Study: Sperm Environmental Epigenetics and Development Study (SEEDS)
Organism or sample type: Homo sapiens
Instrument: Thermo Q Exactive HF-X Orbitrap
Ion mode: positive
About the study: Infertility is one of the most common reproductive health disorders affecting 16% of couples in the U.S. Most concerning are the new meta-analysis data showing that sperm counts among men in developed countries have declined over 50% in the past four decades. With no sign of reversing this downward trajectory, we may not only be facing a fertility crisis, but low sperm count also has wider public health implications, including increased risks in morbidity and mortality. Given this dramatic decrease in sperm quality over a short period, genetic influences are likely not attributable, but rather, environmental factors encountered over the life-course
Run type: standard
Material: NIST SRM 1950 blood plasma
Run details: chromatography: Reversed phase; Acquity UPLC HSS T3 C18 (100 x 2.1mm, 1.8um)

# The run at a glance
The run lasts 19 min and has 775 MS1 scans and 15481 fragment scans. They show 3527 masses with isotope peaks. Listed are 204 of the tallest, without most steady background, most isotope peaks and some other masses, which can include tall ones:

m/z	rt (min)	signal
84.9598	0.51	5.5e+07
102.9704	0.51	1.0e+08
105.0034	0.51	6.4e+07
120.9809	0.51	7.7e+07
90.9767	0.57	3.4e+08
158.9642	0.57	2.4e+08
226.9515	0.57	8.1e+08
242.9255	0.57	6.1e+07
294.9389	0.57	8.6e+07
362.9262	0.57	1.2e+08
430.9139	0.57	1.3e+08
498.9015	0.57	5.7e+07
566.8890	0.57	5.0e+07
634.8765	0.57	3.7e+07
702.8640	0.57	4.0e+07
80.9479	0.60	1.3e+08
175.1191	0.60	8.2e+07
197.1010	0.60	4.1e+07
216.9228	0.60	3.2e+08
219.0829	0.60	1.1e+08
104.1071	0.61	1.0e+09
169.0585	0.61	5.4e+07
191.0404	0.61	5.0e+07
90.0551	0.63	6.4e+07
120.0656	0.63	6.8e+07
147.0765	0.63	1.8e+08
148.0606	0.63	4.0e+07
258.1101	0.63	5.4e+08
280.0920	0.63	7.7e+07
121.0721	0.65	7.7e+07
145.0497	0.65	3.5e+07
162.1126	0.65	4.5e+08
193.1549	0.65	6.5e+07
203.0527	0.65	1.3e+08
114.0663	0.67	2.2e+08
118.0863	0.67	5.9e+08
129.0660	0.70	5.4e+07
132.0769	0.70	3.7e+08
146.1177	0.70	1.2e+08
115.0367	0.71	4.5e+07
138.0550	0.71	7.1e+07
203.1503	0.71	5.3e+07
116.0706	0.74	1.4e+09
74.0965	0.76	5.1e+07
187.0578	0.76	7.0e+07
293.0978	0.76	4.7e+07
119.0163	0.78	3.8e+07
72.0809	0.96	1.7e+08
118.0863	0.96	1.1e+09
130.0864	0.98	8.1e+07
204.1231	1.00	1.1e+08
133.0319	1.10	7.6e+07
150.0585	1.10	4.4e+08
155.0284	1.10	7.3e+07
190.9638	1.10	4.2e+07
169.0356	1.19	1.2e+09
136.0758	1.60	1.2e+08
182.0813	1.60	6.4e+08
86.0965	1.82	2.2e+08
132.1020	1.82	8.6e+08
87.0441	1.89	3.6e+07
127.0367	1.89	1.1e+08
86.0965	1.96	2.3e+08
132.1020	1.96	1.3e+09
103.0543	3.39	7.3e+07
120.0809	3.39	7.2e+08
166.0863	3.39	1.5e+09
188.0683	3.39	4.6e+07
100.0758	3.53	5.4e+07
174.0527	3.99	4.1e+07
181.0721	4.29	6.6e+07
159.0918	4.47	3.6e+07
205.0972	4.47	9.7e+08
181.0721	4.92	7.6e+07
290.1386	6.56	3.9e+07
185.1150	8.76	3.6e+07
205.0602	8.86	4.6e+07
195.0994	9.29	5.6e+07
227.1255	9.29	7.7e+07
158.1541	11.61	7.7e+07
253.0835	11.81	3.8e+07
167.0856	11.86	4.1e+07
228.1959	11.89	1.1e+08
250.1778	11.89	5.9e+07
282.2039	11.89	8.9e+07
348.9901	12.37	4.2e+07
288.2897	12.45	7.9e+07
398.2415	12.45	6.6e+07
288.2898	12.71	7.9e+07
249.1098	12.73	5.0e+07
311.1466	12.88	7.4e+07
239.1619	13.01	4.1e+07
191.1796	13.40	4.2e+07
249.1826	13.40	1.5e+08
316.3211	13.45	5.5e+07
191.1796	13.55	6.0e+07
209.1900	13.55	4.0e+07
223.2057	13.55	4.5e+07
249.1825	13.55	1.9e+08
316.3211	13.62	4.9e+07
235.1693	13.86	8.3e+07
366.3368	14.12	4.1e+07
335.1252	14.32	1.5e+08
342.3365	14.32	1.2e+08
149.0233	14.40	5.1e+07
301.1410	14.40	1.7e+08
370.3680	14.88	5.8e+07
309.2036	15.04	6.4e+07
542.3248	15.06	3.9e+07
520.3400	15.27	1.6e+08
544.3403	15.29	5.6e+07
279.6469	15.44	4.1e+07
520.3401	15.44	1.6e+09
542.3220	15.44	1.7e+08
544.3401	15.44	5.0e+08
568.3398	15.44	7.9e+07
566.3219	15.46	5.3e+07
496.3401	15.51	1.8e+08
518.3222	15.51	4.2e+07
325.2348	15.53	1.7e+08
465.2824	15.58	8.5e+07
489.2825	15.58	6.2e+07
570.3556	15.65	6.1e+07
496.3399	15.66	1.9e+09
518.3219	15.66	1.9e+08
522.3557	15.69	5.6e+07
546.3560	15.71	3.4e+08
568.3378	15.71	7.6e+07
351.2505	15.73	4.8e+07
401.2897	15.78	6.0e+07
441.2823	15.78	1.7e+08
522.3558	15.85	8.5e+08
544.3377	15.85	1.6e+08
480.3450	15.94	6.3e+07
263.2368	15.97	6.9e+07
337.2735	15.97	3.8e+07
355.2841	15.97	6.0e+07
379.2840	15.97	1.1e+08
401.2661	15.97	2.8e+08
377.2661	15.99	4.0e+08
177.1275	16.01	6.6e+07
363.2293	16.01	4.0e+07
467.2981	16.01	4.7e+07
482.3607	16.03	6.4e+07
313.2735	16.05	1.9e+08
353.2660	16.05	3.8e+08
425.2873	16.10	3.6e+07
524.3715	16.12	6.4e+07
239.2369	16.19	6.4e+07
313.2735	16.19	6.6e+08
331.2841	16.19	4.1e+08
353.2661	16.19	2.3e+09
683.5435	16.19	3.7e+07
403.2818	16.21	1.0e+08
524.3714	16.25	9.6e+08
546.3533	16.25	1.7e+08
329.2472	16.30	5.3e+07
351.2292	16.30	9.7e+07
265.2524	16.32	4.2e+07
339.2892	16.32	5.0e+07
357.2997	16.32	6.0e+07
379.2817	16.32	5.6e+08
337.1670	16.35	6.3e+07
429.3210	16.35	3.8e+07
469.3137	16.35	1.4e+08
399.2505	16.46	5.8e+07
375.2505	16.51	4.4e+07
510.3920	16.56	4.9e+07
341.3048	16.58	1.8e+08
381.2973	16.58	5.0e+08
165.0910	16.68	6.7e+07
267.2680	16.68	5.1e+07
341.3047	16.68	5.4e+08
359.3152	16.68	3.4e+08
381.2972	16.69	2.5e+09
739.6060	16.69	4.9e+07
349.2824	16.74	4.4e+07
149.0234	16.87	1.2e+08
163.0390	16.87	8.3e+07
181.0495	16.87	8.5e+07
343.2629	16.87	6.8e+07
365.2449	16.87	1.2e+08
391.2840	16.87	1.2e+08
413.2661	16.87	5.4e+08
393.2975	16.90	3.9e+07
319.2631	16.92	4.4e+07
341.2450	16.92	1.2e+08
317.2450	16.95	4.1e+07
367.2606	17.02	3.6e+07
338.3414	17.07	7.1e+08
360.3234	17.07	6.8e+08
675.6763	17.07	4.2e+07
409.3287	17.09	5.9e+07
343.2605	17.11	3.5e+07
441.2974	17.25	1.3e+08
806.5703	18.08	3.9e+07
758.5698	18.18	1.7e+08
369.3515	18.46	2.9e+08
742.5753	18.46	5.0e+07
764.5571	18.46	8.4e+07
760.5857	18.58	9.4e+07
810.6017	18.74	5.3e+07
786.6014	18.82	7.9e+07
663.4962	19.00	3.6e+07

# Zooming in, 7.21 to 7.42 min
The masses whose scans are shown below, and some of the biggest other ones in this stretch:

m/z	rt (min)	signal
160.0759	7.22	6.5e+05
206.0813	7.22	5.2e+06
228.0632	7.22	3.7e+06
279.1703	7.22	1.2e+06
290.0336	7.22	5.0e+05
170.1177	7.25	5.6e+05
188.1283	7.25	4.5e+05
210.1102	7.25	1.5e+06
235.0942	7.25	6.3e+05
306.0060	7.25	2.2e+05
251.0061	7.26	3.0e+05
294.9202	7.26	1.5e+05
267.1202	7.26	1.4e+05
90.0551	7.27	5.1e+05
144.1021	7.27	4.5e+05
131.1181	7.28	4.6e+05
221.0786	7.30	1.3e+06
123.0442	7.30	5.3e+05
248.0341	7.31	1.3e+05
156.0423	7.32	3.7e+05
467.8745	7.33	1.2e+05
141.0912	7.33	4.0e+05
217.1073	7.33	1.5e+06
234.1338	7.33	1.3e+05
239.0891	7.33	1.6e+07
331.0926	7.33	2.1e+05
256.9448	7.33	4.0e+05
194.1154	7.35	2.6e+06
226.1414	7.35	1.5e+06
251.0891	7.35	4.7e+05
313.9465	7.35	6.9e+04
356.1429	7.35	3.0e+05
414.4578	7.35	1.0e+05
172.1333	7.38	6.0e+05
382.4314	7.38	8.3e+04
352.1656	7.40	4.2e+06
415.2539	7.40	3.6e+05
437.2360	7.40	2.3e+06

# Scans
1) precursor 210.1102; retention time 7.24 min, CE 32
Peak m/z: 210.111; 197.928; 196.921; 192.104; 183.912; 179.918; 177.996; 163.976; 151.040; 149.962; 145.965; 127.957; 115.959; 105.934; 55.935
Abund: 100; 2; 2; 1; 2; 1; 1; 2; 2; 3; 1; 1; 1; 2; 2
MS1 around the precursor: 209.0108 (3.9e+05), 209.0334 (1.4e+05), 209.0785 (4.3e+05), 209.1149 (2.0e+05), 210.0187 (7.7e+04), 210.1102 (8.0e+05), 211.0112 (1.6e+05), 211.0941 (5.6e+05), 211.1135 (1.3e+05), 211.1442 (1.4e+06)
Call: Composition C9H17NNaO3+; not identified further. This ion alone may not settle the call.

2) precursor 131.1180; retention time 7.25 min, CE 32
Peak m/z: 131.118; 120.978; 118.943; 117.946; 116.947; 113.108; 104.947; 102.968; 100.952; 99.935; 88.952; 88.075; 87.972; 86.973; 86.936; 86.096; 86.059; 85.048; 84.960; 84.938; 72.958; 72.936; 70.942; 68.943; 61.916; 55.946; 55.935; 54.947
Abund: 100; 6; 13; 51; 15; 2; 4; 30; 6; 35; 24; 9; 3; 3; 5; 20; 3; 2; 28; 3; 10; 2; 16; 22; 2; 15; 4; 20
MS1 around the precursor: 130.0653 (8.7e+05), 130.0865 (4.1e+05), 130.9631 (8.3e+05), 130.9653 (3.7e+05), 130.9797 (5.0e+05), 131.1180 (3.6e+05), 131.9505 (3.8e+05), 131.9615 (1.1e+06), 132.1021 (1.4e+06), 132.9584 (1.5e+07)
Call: Likely inorganic or metal-containing ion. Estimated probability 0.80. The spectrum may be mixed.

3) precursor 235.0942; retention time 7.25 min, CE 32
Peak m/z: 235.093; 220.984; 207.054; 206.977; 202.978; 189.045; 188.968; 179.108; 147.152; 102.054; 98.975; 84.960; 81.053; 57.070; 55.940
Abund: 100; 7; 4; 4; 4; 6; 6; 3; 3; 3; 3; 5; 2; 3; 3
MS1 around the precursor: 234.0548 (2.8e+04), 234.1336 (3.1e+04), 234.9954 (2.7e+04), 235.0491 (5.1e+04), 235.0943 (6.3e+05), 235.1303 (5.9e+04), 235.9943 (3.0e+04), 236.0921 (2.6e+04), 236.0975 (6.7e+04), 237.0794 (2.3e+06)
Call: Best ion formula, uncertain: C11H16NaO4+. This spectrum alone may not be enough to confirm it.

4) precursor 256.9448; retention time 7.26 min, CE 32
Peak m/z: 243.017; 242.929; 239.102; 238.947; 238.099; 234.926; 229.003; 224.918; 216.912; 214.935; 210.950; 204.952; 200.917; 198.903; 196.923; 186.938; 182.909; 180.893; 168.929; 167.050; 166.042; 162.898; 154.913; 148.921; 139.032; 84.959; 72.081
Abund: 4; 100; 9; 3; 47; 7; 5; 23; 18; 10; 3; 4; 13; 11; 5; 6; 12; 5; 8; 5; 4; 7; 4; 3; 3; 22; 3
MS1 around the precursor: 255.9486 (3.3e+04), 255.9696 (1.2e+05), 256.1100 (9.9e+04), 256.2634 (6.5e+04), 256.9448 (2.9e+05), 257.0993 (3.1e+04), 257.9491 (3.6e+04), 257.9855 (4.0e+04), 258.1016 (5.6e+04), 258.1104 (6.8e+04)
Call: Likely inorganic or metal-containing ion. Estimated probability 0.80.

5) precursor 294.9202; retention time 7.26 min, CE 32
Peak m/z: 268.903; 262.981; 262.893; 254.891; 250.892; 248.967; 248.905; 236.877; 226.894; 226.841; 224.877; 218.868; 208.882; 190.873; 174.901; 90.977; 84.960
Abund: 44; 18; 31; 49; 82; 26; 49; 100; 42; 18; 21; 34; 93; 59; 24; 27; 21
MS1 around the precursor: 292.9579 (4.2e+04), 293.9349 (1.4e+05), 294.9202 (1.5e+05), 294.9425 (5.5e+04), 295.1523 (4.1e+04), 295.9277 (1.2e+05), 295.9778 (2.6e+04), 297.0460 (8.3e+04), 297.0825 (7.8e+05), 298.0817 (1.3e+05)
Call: Likely inorganic or metal-containing ion. Estimated probability 0.80.

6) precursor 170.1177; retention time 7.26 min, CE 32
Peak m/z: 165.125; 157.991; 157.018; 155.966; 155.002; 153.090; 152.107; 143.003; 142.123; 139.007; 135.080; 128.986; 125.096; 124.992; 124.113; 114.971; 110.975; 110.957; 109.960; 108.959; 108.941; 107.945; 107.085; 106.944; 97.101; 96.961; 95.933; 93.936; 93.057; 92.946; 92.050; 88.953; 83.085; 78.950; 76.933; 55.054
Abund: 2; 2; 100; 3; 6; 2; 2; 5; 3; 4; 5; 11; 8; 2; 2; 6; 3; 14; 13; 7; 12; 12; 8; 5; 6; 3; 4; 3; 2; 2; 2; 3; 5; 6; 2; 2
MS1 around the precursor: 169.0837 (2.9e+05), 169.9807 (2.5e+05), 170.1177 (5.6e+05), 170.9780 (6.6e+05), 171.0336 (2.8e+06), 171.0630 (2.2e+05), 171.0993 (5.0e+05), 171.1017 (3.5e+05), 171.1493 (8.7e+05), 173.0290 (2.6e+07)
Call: Best ion formula, uncertain: C9H16NO2+. Some main peaks are unassigned, so the spectrum may be mixed. The spectrum may be mixed.

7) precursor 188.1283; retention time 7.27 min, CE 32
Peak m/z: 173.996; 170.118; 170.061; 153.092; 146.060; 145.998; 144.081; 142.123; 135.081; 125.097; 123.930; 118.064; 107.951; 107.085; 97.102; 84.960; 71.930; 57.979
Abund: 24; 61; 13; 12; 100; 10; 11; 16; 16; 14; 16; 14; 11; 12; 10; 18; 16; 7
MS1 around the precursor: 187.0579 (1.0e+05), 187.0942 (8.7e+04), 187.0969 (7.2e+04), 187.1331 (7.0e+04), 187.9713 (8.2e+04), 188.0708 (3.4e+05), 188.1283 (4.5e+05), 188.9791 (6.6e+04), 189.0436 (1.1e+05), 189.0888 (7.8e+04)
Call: Composition C9H18NO3+; not identified further. A better scan would help confirm this. The spectrum may be mixed.

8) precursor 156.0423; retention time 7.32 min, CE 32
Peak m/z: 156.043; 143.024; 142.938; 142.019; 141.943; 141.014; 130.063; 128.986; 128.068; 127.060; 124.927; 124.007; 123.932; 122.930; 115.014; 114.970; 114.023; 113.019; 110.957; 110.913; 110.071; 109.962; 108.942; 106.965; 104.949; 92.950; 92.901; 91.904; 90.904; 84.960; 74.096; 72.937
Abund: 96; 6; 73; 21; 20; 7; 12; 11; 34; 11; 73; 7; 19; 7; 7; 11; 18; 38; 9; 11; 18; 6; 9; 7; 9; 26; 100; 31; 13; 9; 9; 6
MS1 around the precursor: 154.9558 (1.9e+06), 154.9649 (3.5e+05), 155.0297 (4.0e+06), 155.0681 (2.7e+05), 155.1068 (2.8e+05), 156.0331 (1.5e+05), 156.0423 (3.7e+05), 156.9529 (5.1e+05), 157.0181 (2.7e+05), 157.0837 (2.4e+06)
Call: No confident formula. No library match. The spectrum may be mixed.

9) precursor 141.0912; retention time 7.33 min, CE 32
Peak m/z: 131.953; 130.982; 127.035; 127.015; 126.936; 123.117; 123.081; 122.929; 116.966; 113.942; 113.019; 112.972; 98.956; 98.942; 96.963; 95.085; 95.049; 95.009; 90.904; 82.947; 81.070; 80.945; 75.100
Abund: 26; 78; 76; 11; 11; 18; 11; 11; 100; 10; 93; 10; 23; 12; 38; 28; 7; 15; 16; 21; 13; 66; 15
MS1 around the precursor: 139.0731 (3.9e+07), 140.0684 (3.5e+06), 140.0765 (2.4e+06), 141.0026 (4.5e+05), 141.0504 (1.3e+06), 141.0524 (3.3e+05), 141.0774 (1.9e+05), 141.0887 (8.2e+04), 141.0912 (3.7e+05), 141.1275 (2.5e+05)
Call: Composition C8H13O2+; not identified further. Possibly formed in the source. Some main peaks are unassigned, so the spectrum may be mixed. The spectrum may be mixed.

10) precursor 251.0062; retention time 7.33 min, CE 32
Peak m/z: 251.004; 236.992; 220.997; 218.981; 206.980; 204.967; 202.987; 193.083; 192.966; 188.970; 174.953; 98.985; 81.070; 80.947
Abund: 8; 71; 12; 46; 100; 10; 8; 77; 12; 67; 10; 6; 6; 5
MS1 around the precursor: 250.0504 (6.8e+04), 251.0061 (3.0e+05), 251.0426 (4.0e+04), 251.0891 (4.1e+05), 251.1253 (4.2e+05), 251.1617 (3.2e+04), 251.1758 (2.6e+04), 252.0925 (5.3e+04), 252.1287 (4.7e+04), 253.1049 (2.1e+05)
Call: Likely inorganic or metal-containing ion. Estimated probability 0.80. The spectrum may be mixed.

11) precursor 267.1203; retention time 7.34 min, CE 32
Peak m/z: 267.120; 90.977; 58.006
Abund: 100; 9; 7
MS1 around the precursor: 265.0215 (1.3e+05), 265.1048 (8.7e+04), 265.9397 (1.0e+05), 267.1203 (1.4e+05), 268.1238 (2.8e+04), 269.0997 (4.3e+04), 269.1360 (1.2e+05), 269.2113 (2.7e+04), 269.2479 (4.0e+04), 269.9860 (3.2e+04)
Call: Best ion formula, uncertain: C12H20NaO5+. This ion alone may not settle the call.

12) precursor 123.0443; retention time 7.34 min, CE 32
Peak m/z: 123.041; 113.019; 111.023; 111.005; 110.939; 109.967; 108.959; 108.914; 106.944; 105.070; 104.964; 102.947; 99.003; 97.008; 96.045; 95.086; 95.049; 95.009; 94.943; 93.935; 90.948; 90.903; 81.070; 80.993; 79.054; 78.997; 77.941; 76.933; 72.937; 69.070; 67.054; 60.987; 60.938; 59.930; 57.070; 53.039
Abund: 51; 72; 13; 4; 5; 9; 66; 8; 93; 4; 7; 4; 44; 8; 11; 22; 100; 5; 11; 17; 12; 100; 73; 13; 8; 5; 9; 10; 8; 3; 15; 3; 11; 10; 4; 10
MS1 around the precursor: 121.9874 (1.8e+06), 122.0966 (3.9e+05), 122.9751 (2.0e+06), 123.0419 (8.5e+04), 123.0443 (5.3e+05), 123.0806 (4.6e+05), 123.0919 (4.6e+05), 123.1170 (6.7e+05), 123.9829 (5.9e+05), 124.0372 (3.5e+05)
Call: Best ion formula, uncertain: C7H7O2+. Possibly formed in the source. The spectrum may be mixed.

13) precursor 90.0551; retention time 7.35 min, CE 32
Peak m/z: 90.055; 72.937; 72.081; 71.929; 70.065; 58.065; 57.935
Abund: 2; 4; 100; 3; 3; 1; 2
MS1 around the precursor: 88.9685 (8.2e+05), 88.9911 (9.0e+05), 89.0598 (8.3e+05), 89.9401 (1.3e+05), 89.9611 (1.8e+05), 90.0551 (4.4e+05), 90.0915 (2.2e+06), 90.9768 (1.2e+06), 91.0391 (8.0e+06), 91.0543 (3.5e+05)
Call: Best ion formula, uncertain: C3H8NO2+. Some main peaks are unassigned, so the spectrum may be mixed. The spectrum may be mixed.

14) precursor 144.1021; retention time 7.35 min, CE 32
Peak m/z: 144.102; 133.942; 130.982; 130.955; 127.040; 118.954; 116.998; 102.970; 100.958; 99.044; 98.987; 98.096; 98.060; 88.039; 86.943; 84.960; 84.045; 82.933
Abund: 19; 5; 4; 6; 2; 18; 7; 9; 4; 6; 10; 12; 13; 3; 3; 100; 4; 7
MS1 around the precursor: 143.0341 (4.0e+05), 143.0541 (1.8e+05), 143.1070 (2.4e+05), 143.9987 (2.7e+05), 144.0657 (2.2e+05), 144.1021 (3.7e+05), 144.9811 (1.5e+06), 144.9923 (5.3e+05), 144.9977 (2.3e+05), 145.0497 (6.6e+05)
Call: Composition C7H14NO2+; not identified further. Some main peaks are unassigned, so the spectrum may be mixed. The spectrum may be mixed.

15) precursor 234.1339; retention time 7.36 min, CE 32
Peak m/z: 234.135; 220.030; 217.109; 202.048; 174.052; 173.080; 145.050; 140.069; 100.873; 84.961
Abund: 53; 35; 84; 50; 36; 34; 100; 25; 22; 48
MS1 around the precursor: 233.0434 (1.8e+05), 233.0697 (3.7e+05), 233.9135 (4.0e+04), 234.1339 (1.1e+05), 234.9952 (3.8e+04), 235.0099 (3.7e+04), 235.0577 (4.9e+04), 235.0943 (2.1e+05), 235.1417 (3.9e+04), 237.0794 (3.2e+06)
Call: Best ion formula, uncertain: C10H20NO5+. This ion alone may not settle the call.

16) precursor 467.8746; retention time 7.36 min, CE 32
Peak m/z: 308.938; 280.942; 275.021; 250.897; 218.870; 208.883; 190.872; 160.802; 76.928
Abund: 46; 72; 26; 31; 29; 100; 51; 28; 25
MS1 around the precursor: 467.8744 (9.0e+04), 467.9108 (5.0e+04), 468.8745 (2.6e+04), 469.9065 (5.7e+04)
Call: Likely inorganic or metal-containing ion. Estimated probability 0.80.

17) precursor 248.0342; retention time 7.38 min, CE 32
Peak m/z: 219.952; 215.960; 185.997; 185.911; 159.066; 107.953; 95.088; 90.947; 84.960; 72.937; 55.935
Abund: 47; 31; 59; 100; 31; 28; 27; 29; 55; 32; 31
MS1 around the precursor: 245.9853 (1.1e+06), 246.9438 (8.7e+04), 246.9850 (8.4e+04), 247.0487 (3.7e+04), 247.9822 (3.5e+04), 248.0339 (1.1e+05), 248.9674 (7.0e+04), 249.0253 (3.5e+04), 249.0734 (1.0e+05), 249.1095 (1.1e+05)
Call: Likely inorganic or metal-containing ion. Estimated probability 0.80.

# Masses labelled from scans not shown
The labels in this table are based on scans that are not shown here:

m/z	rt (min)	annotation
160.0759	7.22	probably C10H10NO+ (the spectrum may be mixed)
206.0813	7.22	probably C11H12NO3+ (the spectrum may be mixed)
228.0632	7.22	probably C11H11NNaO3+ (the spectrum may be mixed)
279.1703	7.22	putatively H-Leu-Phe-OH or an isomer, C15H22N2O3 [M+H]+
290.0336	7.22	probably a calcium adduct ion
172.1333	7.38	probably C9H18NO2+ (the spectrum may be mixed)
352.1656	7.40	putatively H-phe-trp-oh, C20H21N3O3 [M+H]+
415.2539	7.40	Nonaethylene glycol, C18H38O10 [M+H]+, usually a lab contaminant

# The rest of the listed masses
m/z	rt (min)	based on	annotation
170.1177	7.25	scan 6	tentatively C9H16NO2+ (the spectrum may be mixed)
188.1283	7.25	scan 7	probably C9H18NO3+ (the spectrum may be mixed)
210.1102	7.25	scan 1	probably C9H17NNaO3+
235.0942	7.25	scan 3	tentatively C11H16NaO4+
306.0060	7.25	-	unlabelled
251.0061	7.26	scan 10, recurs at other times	probably an inorganic or metal-containing ion (perhaps background, or a peak's tail)
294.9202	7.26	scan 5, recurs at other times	probably an inorganic or metal-containing ion (perhaps background, or a peak's tail)
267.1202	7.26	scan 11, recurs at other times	tentatively C12H20NaO5+ (perhaps background, or a peak's tail)
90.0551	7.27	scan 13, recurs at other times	tentatively C3H8NO2+ (the spectrum may be mixed) (perhaps background, or a peak's tail)
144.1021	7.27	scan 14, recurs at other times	probably C7H14NO2+ (the spectrum may be mixed) (perhaps background, or a peak's tail)
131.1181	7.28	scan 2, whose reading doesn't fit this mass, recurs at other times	unlabelled (perhaps background, or a peak's tail)
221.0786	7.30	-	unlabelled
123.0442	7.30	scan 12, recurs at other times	tentatively C7H7O2+ (the spectrum may be mixed) (perhaps background, or a peak's tail)
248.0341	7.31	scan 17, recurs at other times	probably an inorganic or metal-containing ion (perhaps background, or a peak's tail)
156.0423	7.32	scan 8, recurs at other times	unlabelled (perhaps background, or a peak's tail)
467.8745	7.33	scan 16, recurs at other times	probably an inorganic or metal-containing ion (perhaps background, or a peak's tail)
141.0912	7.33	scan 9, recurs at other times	probably C8H13O2+ (the spectrum may be mixed) (perhaps background, or a peak's tail)
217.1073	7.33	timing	probably [M+H]+ of the molecule that gives 234.1338 (tentatively C10H16O5)
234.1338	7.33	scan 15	tentatively C10H20NO5+, which with 217.1073 and 239.0891 fits [M+NH4]+ of C10H16O5
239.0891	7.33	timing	probably [M+Na]+ of the molecule that gives 234.1338 (tentatively C10H16O5)
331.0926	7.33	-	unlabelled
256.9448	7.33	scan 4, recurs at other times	probably an inorganic or metal-containing ion (perhaps background, or a peak's tail)
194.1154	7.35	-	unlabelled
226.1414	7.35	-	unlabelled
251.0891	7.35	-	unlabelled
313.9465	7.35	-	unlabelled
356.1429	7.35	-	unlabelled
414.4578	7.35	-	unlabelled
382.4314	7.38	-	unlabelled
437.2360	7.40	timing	probably [M+Na]+ of the molecule that gives 415.2539 (Nonaethylene glycol), usually a lab contaminant

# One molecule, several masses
- At 7.33 min, 3 masses probably come from one molecule, C10H16O5: 234.1338 [M+NH4]+, 217.1073 [M+H]+ and 239.0891 [M+Na]+.
- At 7.40 min, 2 masses probably come from one molecule, Nonaethylene glycol (C18H38O10), usually a lab contaminant: 415.2539 [M+H]+ and 437.2360 [M+Na]+.